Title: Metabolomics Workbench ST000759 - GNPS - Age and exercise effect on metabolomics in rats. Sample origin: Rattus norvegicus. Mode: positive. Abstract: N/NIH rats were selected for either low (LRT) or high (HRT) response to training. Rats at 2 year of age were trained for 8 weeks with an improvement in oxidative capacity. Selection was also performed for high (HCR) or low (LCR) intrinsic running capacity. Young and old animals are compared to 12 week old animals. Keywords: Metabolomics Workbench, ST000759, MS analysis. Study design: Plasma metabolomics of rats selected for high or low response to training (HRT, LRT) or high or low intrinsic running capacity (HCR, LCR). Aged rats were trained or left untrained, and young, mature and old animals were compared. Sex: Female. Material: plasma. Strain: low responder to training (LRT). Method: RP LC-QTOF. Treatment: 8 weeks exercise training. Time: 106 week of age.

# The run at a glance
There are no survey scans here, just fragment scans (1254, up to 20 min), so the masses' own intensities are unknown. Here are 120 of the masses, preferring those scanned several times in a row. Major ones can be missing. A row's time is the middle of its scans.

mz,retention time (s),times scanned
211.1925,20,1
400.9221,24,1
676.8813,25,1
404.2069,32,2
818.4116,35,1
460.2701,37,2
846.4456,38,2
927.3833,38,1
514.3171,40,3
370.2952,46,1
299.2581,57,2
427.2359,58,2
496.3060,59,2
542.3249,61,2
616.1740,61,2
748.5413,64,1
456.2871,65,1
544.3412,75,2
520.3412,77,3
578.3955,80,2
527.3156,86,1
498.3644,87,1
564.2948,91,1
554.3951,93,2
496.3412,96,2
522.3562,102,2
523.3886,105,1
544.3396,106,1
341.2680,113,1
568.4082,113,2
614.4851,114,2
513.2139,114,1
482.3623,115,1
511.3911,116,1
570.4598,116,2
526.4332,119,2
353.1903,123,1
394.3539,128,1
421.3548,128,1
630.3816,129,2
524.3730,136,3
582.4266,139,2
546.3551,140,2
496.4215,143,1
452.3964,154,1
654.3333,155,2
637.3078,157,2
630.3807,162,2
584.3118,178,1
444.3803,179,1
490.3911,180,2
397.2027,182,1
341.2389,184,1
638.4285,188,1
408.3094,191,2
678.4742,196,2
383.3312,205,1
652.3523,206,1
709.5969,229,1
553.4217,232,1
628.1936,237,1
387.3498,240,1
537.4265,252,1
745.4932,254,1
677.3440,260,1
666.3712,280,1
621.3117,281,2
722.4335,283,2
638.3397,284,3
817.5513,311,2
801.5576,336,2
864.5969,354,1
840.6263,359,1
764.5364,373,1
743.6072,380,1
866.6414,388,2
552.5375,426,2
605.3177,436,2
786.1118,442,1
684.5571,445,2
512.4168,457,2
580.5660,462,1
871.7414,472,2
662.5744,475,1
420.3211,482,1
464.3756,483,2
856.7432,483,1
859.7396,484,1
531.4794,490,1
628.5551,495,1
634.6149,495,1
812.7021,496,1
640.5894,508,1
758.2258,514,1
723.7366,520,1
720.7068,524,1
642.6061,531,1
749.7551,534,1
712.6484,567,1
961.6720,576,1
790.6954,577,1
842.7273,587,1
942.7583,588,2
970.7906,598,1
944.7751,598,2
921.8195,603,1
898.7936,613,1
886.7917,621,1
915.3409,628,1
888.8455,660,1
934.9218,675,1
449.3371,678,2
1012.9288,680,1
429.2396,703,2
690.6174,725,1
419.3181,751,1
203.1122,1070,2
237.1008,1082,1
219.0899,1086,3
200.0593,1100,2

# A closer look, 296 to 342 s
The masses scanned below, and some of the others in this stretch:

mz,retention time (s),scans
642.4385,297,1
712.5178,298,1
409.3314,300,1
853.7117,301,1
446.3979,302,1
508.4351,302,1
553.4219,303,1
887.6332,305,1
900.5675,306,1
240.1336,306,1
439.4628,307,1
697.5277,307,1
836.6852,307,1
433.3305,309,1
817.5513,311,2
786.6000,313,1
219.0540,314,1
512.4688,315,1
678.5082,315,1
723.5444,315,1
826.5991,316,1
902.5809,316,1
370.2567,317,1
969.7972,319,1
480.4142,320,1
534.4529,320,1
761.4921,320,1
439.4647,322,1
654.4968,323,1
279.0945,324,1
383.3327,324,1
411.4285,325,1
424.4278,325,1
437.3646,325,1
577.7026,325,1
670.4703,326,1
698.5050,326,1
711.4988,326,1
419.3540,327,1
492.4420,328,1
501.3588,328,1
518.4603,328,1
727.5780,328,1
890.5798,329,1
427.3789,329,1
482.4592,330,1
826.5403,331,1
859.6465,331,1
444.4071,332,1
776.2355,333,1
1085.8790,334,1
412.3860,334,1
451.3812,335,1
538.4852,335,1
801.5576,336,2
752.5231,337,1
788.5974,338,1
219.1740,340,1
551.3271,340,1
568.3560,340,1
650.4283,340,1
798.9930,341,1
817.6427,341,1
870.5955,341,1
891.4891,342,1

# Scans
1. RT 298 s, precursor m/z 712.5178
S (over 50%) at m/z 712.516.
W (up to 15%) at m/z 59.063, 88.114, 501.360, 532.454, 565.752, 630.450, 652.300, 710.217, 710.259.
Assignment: Low-mass fragments fit 88.114 C5H14N+. Formula candidates: C43H70NO7+ 0.16. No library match.

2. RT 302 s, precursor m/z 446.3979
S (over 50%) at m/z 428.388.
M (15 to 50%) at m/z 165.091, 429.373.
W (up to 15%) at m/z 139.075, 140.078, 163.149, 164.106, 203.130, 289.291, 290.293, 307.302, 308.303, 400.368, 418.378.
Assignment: Neutral losses: NH3 to 429.373, H2O to 428.388. Formula candidates: C29H52NO2+ 0.74; C24H52N3O4+ 0.23. If right, neutral C29H51NO2, [M+H]+. Assuming C29H52NO2+: fragments: 429.373 C29H49O2+, 428.388 C29H50NO+, 307.302 C21H39O+, 165.091 C10H13O2+, 139.075 C8H11O2+. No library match.

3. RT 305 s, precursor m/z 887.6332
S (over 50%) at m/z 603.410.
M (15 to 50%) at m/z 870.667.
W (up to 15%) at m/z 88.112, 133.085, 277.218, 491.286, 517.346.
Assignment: Best ion formula, uncertain: C54H88NaO8+. Another ion of the same compound would help confirm this. Estimated probability 0.51.
Assigned peaks:
603.410 C39H55O5+

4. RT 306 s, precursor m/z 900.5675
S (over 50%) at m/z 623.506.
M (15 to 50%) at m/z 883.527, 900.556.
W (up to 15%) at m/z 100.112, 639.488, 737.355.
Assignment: phosphatidylinositol; PI 38:6; C47H79O13P; [M+NH4]+. Only the total of carbons and double bonds is known.
Assigned peaks:
900.556 C47H83NO13P+ precursor
100.112 C6H14N+

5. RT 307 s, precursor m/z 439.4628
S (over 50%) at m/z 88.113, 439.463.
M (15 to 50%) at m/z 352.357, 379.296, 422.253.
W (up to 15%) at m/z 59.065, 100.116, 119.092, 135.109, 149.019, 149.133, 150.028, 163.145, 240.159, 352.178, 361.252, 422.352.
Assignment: Composition C28H59N2O+; not identified further. This scan alone may not settle the call. Estimated probability 0.95.
Assigned peaks:
439.463 C28H59N2O+ precursor
352.357 C23H46NO+ loss of C5H13N
88.113 C5H14N+

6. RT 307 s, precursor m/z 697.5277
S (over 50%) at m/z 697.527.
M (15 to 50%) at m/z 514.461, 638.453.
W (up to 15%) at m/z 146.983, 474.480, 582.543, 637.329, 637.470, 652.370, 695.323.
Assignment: Lipid SM 32:1;O2 (C37H75N2O6P, [M+Na]+); chains and positions are not fixed. Estimated probability 0.94.
Assigned peaks:
697.527 C37H75N2NaO6P+ precursor
638.453 C34H66NNaO6P+ loss of C3H9N

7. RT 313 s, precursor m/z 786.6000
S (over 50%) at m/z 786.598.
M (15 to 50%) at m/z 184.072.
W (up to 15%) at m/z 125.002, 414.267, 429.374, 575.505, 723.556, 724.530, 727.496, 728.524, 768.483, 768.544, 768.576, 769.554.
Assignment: [M+H]+ of PC 36:2, C44H84NO8P (rule-based lipid annotation).
Assigned peaks:
786.598 C44H85NO8P+ precursor
728.524 C40H75NO8P+ loss of C4H10
184.072 C5H15NO4P+

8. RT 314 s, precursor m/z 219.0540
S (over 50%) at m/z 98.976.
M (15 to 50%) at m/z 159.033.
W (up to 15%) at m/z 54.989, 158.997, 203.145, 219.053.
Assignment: Likely metal adduct ion. Estimated probability 0.60.

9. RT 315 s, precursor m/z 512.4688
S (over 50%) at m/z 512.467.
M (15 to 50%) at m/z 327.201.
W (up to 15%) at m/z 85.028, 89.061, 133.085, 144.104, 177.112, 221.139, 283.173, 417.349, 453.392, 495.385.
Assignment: Best ion formula, uncertain: C31H62NO4+.

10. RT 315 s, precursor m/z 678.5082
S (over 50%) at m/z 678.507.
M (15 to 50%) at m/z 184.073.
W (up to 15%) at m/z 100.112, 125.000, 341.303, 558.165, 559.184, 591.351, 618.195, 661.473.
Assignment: Lipid: PC 28:0 (C36H72NO8P, [M+H]+). Only the total of carbons and double bonds is known.
Assigned peaks:
678.507 C36H73NO8P+ precursor
341.303 C21H41O3+
184.073 C5H15NO4P+
125.000 C2H6O4P+
100.112 C6H14N+

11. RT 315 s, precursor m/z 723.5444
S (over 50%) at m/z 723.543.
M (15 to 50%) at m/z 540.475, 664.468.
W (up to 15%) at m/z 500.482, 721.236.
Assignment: Ion C39H77N2NaO6P+, likely [M+Na]+ of C39H77N2O6P; structure open. Estimated probability 0.97. Likely class: Sphingolipids.
Assigned peaks:
723.543 C39H77N2NaO6P+ precursor
664.468 C36H68NNaO6P+ loss of C3H9N

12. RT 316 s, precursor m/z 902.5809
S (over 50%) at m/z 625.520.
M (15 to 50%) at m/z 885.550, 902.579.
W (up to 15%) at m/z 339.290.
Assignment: Ion C47H85NO13P+, likely [M+NH4]+ of C47H81O13P; structure open. Estimated probability 1.00.
Assigned peaks:
902.579 C47H85NO13P+ precursor
885.550 C47H82O13P+ loss of NH3
339.290 C21H39O3+

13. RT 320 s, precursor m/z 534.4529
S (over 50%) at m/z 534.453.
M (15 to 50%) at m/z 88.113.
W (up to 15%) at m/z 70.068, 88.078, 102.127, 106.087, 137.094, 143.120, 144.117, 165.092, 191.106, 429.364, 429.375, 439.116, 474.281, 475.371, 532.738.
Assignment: Formula candidates: C33H60NO4+ 0.57. Assuming C33H60NO4+: fragments: 165.092 C10H13O2+, 106.087 C4H12NO2+, 88.113 C5H14N+. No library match.

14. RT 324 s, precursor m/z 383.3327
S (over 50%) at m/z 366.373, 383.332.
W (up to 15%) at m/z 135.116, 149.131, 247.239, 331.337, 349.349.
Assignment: Best ion formula, uncertain: C27H43O+. The call may need more than this one scan. Much of the strong signal is not assigned to this ion.

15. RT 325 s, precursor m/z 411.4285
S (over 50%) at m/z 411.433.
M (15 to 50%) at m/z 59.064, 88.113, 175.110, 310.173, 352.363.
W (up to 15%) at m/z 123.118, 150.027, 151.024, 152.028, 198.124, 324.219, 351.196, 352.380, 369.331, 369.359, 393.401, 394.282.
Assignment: Low-mass fragments fit 123.118 C9H15+, 88.113 C5H14N+. No confident formula. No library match.

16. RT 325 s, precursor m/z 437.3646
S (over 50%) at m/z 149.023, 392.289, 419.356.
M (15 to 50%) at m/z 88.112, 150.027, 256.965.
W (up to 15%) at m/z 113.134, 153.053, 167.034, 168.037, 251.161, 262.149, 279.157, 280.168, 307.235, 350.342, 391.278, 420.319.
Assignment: Best ion formula, uncertain: C27H49O4+. Another ion of the same compound would help confirm this.

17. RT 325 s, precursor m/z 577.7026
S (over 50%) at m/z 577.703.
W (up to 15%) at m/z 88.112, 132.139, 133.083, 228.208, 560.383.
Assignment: Low-mass fragments fit 132.139 C7H18NO+, 88.112 C5H14N+. No confident formula. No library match.

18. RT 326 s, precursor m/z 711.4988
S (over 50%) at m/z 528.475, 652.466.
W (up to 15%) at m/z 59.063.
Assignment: Best ion formula, uncertain: C42H67N2O7+. Another ion of the same compound would help confirm this. Estimated probability 0.78.

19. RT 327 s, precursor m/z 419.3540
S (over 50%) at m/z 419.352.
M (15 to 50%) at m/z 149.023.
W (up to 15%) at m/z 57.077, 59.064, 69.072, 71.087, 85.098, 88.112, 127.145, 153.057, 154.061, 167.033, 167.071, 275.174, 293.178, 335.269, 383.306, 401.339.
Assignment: Best ion formula, uncertain: C27H47O3+.

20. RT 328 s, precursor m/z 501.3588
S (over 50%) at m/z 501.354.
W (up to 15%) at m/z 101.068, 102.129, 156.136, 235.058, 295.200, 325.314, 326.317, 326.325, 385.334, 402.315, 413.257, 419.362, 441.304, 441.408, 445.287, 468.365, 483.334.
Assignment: Composition C29H50NaO5+; not identified further. Another ion of the same compound would help confirm this.

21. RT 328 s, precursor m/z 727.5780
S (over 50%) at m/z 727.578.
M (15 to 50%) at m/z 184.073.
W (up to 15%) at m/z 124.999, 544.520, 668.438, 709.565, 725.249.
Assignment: SM 36:3;O2, C41H79N2O6P, [M+H]+; sphingomyelin by its class-specific fragments. Only the total of carbons and double bonds is known.
Assigned peaks:
727.578 C41H80N2O6P+ precursor
709.565 C41H78N2O5P+ loss of H2O
184.073 C5H15NO4P+

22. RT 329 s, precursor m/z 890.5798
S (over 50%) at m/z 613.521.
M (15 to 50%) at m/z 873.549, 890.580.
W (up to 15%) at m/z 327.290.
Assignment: Ion C46H85NO13P+, likely [M+NH4]+ of C46H81O13P; structure open. Estimated probability 0.99. Likely class: Glycerophospholipids.
Assigned peaks:
890.580 C46H85NO13P+ precursor
873.549 C46H82O13P+ loss of NH3
613.521 C40H69O4+
327.290 C20H39O3+

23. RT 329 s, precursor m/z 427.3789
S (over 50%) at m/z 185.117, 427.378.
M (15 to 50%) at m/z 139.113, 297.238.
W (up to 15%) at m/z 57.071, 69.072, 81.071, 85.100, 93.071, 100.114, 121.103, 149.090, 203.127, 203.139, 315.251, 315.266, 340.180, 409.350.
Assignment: Ion C26H51O4+, likely [M+H]+ of C26H50O4; structure open. Estimated probability 0.97. Likely class: Fatty Acyls.
Assigned peaks:
427.378 C26H51O4+ precursor
315.251 C18H35O4+
203.127 C10H19O4+
185.117 C10H17O3+
139.113 C9H15O+
81.071 C6H9+

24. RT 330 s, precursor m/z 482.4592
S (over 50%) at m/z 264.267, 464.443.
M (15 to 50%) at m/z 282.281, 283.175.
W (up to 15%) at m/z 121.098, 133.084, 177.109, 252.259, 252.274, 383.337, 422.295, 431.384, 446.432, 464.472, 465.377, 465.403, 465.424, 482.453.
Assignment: ceramide; Cer 18:1;O2/12:0; C30H59NO3; [M+H]+. Double-bond positions are not determined.
Assigned peaks:
482.453 C30H60NO3+ precursor
282.281 C18H36NO+
264.267 C18H34N+

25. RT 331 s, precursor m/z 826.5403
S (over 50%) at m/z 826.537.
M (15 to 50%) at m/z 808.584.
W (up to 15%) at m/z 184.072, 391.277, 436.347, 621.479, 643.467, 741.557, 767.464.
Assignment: Composition C46H78NNaO8P+; not identified further.

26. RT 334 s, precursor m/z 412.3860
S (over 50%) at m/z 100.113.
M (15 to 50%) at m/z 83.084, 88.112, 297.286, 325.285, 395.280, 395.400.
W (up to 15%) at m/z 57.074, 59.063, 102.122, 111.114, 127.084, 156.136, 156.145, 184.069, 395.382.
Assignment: Low-mass fragments fit 100.113 C6H14N+, 88.112 C5H14N+, 83.084 C6H11+. No confident formula. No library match.

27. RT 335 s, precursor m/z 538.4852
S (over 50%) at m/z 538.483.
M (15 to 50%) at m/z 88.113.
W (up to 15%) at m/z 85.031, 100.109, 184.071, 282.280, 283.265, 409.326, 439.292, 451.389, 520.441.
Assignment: Low-mass fragments fit 88.113 C5H14N+. Formula candidates: C33H64NO4+ 0.41. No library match.

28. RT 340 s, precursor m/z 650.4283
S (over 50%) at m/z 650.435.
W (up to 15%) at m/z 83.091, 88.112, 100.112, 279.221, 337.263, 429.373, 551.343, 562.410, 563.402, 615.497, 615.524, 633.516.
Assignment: Low-mass fragments fit 100.112 C6H14N+, 88.112 C5H14N+. No confident formula. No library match.

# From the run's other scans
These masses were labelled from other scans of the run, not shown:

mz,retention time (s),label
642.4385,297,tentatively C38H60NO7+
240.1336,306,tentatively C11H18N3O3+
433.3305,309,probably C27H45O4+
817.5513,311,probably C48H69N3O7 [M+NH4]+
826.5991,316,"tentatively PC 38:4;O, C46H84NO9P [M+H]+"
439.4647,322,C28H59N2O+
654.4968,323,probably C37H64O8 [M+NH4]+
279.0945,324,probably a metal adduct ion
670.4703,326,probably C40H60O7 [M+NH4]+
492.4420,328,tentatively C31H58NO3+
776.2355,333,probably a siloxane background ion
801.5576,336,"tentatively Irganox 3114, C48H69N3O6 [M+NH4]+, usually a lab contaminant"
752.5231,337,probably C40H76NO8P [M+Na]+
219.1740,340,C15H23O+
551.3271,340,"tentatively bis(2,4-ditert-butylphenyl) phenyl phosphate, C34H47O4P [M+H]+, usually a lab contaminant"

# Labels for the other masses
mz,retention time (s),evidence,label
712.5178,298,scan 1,unknown
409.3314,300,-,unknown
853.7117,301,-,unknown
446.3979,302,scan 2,unknown
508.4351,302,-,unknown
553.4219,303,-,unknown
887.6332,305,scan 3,tentatively C54H88NaO8+
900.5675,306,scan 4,"PI 38:6, C47H79O13P [M+NH4]+"
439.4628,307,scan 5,probably C28H59N2O+
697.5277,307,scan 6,"SM 32:1;O2, C37H75N2O6P [M+Na]+"
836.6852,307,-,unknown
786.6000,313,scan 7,"PC 36:2, C44H84NO8P [M+H]+"
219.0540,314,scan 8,probably a metal adduct ion
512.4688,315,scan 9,tentatively C31H62NO4+
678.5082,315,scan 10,"PC 28:0, C36H72NO8P [M+H]+"
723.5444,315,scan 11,probably C39H77N2O6P [M+Na]+
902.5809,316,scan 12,probably C47H81O13P [M+NH4]+
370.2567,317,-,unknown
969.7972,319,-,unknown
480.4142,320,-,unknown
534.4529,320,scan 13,unknown
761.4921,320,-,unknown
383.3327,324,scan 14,tentatively C27H43O+ (the spectrum may be mixed)
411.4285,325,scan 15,unknown
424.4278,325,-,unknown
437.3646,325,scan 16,tentatively C27H49O4+
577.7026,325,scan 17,unknown
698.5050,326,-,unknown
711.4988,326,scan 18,tentatively C42H67N2O7+
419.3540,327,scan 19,tentatively C27H47O3+
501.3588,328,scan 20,probably C29H50NaO5+
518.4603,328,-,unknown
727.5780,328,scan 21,"SM 36:3;O2, C41H79N2O6P [M+H]+"
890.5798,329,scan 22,probably C46H81O13P [M+NH4]+
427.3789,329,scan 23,probably C26H50O4 [M+H]+
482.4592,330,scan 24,"Cer 18:1;O2/12:0, C30H59NO3 [M+H]+"
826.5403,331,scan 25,probably C46H78NNaO8P+
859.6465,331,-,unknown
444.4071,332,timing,probably [M+NH4]+ of the molecule that gives 427.3789 (C26H50O4)
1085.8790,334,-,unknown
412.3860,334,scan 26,unknown
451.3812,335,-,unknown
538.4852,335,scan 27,unknown
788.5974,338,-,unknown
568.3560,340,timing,"probably [M+NH4]+ of the molecule that gives 551.3271 (tentatively bis(2,4-ditert-butylphenyl) phenyl phosphate), usually a lab contaminant"
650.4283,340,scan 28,unknown
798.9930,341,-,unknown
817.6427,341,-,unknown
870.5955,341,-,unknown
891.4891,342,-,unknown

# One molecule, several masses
- At 329 s, 2 masses probably come from one molecule, C26H50O4: 427.3789 [M+H]+ and 444.4071 [M+NH4]+.
- At 340 s, 2 masses probably come from one molecule, tentatively bis(2,4-ditert-butylphenyl) phenyl phosphate (C34H47O4P), usually a lab contaminant: 551.3271 [M+H]+ and 568.3560 [M+NH4]+.